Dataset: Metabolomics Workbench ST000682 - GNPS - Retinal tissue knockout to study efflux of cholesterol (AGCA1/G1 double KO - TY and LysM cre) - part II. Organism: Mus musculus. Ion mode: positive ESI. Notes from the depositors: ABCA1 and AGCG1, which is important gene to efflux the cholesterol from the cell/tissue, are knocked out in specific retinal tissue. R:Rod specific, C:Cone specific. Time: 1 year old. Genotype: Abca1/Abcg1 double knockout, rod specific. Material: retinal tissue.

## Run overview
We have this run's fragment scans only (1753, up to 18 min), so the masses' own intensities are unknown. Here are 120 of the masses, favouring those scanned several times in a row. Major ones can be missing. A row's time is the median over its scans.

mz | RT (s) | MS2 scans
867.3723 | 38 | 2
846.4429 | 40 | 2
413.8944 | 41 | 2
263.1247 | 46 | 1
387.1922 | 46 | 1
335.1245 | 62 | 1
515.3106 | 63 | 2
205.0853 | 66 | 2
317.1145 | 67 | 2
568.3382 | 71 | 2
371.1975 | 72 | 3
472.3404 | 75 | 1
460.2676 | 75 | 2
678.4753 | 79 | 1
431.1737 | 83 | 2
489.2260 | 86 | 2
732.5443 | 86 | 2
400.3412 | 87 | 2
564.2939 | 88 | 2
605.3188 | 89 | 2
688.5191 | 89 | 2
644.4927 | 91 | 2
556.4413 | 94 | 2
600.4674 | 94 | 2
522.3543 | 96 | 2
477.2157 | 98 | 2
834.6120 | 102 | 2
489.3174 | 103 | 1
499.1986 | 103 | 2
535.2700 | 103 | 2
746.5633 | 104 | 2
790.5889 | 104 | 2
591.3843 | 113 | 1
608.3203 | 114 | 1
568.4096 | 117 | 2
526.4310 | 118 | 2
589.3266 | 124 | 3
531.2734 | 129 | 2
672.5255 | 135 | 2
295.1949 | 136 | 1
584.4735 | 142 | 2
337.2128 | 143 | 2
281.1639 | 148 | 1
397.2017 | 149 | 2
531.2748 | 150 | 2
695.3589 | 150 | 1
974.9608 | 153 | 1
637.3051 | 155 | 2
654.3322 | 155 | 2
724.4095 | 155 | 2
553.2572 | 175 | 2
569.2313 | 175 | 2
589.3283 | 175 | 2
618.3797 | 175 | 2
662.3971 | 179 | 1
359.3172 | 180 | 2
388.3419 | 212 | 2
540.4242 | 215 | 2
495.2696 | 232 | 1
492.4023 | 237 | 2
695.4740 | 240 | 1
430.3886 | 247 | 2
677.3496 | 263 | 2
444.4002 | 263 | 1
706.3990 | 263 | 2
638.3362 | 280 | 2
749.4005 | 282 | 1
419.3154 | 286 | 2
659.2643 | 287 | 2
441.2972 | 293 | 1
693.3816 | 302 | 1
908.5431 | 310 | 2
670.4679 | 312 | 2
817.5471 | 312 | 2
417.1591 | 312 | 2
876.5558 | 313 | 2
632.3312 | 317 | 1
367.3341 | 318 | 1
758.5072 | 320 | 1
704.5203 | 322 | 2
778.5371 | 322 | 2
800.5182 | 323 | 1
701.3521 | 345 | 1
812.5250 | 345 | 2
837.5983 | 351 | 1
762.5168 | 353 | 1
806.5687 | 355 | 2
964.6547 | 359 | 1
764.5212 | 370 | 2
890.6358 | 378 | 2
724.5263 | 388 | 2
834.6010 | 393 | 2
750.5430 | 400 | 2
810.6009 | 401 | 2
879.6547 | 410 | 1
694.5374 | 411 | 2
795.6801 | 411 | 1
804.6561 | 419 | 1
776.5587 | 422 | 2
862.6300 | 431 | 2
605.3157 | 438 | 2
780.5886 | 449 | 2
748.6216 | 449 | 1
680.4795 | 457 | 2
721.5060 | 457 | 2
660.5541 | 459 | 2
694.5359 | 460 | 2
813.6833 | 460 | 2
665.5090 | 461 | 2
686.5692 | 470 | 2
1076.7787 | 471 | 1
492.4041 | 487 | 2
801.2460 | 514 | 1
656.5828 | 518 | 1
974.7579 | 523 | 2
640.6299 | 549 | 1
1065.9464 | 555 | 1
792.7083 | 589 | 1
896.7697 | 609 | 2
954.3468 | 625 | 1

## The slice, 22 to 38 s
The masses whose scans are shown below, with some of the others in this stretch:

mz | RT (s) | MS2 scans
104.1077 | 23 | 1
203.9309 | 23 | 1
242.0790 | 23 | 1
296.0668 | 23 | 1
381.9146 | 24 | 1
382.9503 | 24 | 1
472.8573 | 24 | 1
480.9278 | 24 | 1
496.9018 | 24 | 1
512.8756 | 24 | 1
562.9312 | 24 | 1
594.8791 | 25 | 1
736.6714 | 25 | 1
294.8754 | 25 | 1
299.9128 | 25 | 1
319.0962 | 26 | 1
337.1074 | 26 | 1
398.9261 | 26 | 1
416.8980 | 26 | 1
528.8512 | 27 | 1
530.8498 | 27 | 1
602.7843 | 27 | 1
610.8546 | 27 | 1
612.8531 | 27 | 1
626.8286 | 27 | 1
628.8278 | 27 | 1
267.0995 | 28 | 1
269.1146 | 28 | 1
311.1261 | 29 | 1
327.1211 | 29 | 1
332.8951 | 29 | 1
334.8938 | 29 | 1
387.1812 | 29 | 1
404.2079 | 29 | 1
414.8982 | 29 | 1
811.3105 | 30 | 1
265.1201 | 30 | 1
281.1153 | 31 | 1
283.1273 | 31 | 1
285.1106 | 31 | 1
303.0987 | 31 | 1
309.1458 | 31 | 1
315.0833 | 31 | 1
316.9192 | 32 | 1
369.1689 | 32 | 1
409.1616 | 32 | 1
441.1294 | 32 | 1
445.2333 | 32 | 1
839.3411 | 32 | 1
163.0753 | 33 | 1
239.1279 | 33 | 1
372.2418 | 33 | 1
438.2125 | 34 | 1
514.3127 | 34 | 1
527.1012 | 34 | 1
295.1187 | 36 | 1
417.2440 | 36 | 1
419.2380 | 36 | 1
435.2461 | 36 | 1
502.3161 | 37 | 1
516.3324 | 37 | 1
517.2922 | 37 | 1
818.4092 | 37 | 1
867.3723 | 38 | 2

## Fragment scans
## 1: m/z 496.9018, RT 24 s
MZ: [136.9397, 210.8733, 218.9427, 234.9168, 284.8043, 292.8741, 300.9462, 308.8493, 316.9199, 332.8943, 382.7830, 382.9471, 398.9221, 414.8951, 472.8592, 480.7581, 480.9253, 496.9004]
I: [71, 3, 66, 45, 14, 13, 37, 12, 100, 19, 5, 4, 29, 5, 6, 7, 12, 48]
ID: Reads as inorganic or metal-containing ion. Estimated probability 0.80.

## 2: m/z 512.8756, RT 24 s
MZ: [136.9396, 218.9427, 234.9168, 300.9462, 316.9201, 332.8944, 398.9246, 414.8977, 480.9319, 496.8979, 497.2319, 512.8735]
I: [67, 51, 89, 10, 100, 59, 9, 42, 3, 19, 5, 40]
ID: Reads as inorganic or metal-containing ion. Estimated probability 0.80.

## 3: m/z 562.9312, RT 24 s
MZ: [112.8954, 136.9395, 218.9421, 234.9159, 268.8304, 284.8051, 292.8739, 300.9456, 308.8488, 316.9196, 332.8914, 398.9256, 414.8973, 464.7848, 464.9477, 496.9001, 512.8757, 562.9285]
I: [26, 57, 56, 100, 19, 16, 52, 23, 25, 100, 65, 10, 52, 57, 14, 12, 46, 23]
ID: Reads as inorganic or metal-containing ion. Estimated probability 0.80.

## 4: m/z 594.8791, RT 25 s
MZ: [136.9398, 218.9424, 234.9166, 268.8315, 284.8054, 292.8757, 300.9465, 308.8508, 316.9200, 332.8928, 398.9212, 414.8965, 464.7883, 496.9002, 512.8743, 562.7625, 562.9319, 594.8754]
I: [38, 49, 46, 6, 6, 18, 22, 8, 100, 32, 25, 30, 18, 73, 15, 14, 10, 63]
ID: Reads as inorganic or metal-containing ion. Estimated probability 0.80.

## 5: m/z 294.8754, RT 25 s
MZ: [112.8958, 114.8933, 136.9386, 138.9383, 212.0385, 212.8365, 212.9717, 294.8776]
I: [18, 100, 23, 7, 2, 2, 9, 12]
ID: Reads as inorganic or metal-containing ion. Estimated probability 0.80.

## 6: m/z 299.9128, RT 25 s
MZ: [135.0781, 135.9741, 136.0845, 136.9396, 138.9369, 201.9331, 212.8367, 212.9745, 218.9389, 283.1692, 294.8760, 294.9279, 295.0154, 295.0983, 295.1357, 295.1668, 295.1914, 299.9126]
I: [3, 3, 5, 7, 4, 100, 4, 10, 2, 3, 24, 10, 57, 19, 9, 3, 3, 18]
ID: Reads as inorganic or metal-containing ion. This scan alone may not settle the call. Estimated probability 0.57.

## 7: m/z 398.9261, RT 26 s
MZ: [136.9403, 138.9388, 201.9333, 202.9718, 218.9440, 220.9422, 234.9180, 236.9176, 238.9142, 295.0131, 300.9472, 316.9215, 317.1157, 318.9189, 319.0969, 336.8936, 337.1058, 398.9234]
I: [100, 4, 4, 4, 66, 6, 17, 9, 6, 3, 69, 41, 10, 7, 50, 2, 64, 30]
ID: Reads as inorganic or metal-containing ion. Estimated probability 0.80.

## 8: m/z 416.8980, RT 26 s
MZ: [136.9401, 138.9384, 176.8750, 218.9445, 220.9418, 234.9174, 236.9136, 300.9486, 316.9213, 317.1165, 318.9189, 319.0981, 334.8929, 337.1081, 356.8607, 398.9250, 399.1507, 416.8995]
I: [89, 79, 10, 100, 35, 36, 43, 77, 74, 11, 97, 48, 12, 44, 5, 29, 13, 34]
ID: Reads as inorganic or metal-containing ion. Estimated probability 0.80.

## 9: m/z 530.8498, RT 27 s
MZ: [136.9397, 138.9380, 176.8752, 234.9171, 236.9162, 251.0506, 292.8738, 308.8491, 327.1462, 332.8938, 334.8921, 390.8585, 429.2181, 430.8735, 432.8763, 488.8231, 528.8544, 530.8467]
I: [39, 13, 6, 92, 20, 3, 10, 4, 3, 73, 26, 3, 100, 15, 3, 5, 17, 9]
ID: Reads as inorganic or metal-containing ion. Estimated probability 0.80.

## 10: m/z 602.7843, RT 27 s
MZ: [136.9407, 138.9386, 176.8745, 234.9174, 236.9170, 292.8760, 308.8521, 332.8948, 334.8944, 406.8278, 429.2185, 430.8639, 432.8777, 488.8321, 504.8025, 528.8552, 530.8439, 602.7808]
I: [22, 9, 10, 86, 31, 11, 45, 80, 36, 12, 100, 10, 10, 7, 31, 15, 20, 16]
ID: Reads as inorganic or metal-containing ion. Estimated probability 0.65.

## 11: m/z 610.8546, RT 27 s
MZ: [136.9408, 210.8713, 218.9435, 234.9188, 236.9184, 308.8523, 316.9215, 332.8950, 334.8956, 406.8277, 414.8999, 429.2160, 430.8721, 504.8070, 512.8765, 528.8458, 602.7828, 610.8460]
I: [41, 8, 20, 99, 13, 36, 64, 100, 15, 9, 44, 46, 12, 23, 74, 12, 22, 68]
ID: Reads as inorganic or metal-containing ion. Estimated probability 0.80.

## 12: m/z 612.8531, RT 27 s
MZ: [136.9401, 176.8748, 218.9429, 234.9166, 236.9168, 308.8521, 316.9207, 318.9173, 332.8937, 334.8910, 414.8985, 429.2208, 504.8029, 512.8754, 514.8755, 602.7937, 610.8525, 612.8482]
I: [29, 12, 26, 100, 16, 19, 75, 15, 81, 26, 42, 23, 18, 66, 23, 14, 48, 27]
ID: Reads as inorganic or metal-containing ion. Estimated probability 0.80.

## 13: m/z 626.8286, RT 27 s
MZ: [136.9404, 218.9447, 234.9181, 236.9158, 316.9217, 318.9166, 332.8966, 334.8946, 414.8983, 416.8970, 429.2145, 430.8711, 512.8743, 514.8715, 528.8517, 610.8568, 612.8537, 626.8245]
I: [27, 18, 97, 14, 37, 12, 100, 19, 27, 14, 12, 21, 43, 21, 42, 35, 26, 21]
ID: Reads as inorganic or metal-containing ion. Estimated probability 0.80.

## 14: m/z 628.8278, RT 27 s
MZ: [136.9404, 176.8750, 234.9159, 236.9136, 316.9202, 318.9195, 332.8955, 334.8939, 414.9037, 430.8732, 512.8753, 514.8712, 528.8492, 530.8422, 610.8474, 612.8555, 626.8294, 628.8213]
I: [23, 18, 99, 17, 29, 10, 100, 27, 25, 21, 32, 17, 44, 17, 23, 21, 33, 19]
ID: Reads as inorganic or metal-containing ion. Estimated probability 0.65.

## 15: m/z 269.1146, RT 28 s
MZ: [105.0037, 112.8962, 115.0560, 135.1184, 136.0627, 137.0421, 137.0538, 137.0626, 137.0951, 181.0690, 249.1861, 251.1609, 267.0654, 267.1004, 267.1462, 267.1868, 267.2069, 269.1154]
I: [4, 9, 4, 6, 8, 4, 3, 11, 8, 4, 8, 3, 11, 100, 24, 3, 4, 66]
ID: Best ion formula, uncertain: C15H18NaO3+.

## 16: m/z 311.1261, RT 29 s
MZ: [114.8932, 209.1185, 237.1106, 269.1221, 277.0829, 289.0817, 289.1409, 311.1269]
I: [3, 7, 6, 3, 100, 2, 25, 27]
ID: Best ion formula, uncertain: C19H19O4+. Possibly formed in the source. Some main peaks are unassigned, so the spectrum may be mixed.

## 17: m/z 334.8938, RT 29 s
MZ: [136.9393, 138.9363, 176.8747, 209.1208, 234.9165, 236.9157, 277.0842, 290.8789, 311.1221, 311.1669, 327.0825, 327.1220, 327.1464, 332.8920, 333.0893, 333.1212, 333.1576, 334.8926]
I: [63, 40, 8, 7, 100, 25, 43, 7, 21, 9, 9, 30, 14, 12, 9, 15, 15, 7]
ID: Reads as inorganic or metal-containing ion. This scan alone may not settle the call. Estimated probability 0.50.

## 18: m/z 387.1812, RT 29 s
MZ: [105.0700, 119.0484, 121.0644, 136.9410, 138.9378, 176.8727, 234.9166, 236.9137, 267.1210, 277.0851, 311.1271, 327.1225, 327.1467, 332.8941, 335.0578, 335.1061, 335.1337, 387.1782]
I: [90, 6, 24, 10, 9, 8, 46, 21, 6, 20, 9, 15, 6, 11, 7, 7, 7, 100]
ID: C22H27O6+; most likely C22H26O6 as [M+H]+. No structure assigned. Estimated probability 0.74.
Peak formulas, by exact mass:
387.1782: precursor
327.1225: C19H19O5+
311.1271: C19H19O4+
267.1210: C14H19O5+
121.0644: C8H9O+
119.0484: C8H7O+
105.0700: C8H9+
Structure candidates for C22H26O6 [M+H]+, most likely first:
0.43 Cc1ccc(C2OC3COC(c4ccc(C)cc4)OC3C(C(O)CO)O2)cc1
0.04 Cc1ccc(C2OC3COC(c4ccccc4C)OC3C(C(O)CO)O2)cc1
0.03 Cc1cccc(C2OC3COC(c4cccc(C)c4)OC3C(C(O)CO)O2)c1
0.03 Cc1ccccc1C1OC2COC(c3ccccc3C)OC2C(C(O)CO)O1
0.47 other

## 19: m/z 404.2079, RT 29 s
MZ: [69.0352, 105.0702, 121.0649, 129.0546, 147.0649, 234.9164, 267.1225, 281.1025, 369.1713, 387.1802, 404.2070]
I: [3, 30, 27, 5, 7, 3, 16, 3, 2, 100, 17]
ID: Appears at about the same time as scan 18, and together they fit one molecule, C22H26O6, as [M+H]+ there and [M+NH4]+ here. So this ion is probably C22H30NO6+.
Peak formulas, by exact mass:
404.2070: precursor
387.1802: C22H27O6+
267.1225: C14H19O5+
147.0649: C6H11O4+
129.0546: C6H9O3+
121.0649: C8H9O+
105.0702: C8H9+
Structure candidates for C22H26O6 [M+NH4]+, most likely first:
0.47 Cc1ccc(C2OC3COC(c4ccc(C)cc4)OC3C(C(O)CO)O2)cc1
0.06 Cc1cccc(C2OC3COC(c4cccc(C)c4)OC3C(C(O)CO)O2)c1
0.05 Cc1ccccc1C1OC2COC(c3ccccc3C)OC2C(C(O)CO)O1
0.04 Cc1ccc(C2OCC(C3OC(c4ccc(C)cc4)OC3C(O)CO)O2)cc1
0.38 other

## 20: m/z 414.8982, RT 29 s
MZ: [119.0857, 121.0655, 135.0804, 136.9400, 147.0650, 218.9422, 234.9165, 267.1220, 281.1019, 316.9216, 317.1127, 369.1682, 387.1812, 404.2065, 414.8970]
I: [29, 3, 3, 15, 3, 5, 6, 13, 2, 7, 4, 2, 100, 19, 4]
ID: Reads as inorganic or metal-containing ion. This scan alone may not settle the call. Estimated probability 0.61.

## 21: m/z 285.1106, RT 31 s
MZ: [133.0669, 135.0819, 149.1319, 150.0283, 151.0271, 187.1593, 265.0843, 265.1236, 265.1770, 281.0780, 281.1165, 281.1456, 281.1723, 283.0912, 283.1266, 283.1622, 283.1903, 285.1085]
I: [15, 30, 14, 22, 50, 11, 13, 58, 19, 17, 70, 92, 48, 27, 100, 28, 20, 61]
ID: Fragments with one fitting formula: 149.1319 C11H17+.

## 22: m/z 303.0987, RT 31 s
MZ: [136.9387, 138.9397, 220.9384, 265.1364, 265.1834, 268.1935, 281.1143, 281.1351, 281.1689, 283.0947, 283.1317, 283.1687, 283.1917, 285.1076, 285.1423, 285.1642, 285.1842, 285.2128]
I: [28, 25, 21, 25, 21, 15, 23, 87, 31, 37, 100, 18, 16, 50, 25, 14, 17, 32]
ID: Unknown.

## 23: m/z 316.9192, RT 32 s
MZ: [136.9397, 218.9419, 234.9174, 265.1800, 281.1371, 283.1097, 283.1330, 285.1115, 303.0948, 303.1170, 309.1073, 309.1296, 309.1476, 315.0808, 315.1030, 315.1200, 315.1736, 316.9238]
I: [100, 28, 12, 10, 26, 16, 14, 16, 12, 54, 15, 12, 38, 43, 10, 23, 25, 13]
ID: Reads as salt cluster ion (C4H9O8PNaK2+). This scan alone may not settle the call. Estimated probability 0.81.

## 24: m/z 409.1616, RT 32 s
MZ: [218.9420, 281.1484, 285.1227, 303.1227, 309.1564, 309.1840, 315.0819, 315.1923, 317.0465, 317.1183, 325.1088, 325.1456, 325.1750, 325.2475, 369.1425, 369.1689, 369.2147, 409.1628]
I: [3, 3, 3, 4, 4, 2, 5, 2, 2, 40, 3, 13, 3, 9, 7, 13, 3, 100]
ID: Comes out with scan 18, and together they fit one molecule, C22H26O6, as [M+H]+ there and [M+Na]+ here. So this ion is probably C22H26NaO6+.
Peak formulas, by exact mass:
409.1628: precursor
325.1088: C19H17O5+
317.1183: C21H17O3+
315.0819: C15H16NaO6+
303.1227: C17H19O5+

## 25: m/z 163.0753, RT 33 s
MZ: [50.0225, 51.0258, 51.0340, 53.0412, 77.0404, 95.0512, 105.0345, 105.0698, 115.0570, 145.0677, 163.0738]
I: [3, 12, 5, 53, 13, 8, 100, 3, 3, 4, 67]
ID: Best ion formula, uncertain: C10H11O2+. This scan alone may not settle the call.

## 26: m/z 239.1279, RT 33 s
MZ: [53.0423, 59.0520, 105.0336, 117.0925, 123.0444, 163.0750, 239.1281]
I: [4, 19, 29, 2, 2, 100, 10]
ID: C13H19O4+; most likely C13H18O4 as [M+H]+. No structure assigned. Estimated probability 0.97.
Peak formulas, by exact mass:
239.1281: precursor
163.0750: C10H11O2+
105.0336: C7H5O+

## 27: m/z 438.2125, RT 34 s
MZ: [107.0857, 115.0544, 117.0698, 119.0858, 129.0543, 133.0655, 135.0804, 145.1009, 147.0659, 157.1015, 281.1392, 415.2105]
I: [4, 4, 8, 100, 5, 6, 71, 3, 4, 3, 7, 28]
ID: Candidate ion formulas, none certain: C22H32NO8+ 0.77. The first would be C22H28O8 as [M+NH4]+. Assuming C22H32NO8+: peaks explained: 281.1392 C15H21O5+, 135.0804 C9H11O+, 133.0655 C9H9O+, 129.0543 C6H9O3+, 119.0858 C9H11+, 117.0698 C9H9+.

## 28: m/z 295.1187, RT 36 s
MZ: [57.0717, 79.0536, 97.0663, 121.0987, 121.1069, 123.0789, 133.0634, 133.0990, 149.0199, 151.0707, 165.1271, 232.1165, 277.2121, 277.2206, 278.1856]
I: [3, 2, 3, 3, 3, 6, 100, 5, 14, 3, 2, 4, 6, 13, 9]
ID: Best ion formula, uncertain: C15H19O6+. This scan alone may not settle the call.

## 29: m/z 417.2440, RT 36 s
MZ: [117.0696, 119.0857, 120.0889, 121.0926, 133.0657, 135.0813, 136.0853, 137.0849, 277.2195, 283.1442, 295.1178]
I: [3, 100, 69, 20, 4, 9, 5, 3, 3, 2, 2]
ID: Fragments with one fitting formula: 135.0813 C9H11O+, 119.0857 C9H11+.

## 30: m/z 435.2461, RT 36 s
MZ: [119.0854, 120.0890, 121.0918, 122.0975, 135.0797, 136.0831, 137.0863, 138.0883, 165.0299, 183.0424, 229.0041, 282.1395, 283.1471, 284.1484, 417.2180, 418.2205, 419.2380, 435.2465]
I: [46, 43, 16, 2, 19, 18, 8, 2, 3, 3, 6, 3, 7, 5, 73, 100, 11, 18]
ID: Losses from the precursor: NH3 to 418.2205. Fragments with one fitting formula: 119.0854 C9H11+.

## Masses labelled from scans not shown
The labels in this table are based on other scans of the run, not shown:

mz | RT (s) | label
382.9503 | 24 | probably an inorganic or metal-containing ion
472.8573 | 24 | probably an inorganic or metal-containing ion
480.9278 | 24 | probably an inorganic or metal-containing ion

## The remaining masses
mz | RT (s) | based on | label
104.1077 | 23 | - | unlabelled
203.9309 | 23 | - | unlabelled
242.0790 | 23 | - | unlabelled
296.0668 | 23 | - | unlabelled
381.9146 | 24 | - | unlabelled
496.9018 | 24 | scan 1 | probably an inorganic or metal-containing ion
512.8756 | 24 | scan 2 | probably an inorganic or metal-containing ion
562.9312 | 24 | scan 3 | probably an inorganic or metal-containing ion
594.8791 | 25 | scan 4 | probably an inorganic or metal-containing ion
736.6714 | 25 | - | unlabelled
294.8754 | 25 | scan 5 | probably an inorganic or metal-containing ion
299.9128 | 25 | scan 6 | probably an inorganic or metal-containing ion
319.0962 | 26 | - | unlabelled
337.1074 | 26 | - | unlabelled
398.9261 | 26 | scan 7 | probably an inorganic or metal-containing ion
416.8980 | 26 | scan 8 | probably an inorganic or metal-containing ion
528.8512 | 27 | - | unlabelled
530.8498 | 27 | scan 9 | probably an inorganic or metal-containing ion
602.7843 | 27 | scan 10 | probably an inorganic or metal-containing ion
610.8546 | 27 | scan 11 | probably an inorganic or metal-containing ion
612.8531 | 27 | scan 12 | probably an inorganic or metal-containing ion
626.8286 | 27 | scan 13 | probably an inorganic or metal-containing ion
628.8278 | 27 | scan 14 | probably an inorganic or metal-containing ion
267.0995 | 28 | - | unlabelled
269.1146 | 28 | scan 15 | tentatively C15H18NaO3+
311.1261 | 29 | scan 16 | tentatively C19H19O4+ (the spectrum may be mixed)
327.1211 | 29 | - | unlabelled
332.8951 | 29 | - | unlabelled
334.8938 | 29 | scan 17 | probably an inorganic or metal-containing ion
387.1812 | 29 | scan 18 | probably C22H26O6 [M+H]+
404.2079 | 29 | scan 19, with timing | probably [M+NH4]+ of the molecule that gives 387.1812 (C22H26O6)
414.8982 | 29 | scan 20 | probably an inorganic or metal-containing ion
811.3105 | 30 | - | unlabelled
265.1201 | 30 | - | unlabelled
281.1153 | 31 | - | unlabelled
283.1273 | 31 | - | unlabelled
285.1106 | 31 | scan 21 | unlabelled
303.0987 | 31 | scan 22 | unlabelled
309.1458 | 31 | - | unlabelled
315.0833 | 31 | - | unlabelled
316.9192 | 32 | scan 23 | probably a salt cluster ion
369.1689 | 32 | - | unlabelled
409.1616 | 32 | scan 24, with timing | probably [M+Na]+ of the molecule that gives 387.1812 (C22H26O6)
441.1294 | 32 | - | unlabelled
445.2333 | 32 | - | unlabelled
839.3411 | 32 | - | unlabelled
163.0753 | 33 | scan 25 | tentatively C10H11O2+
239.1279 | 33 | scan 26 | probably C13H18O4 [M+H]+
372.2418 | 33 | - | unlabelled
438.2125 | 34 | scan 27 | unlabelled
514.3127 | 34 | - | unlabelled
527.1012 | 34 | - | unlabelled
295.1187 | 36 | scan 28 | tentatively C15H19O6+
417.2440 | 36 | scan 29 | unlabelled
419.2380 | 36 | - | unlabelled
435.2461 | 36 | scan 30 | unlabelled
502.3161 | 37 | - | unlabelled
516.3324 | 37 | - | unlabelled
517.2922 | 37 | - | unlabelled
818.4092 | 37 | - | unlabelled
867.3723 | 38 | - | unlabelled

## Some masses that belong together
- At 29 s, 3 masses probably come from one molecule, C22H26O6: 387.1812 [M+H]+, 409.1616 [M+Na]+ and 404.2079 [M+NH4]+.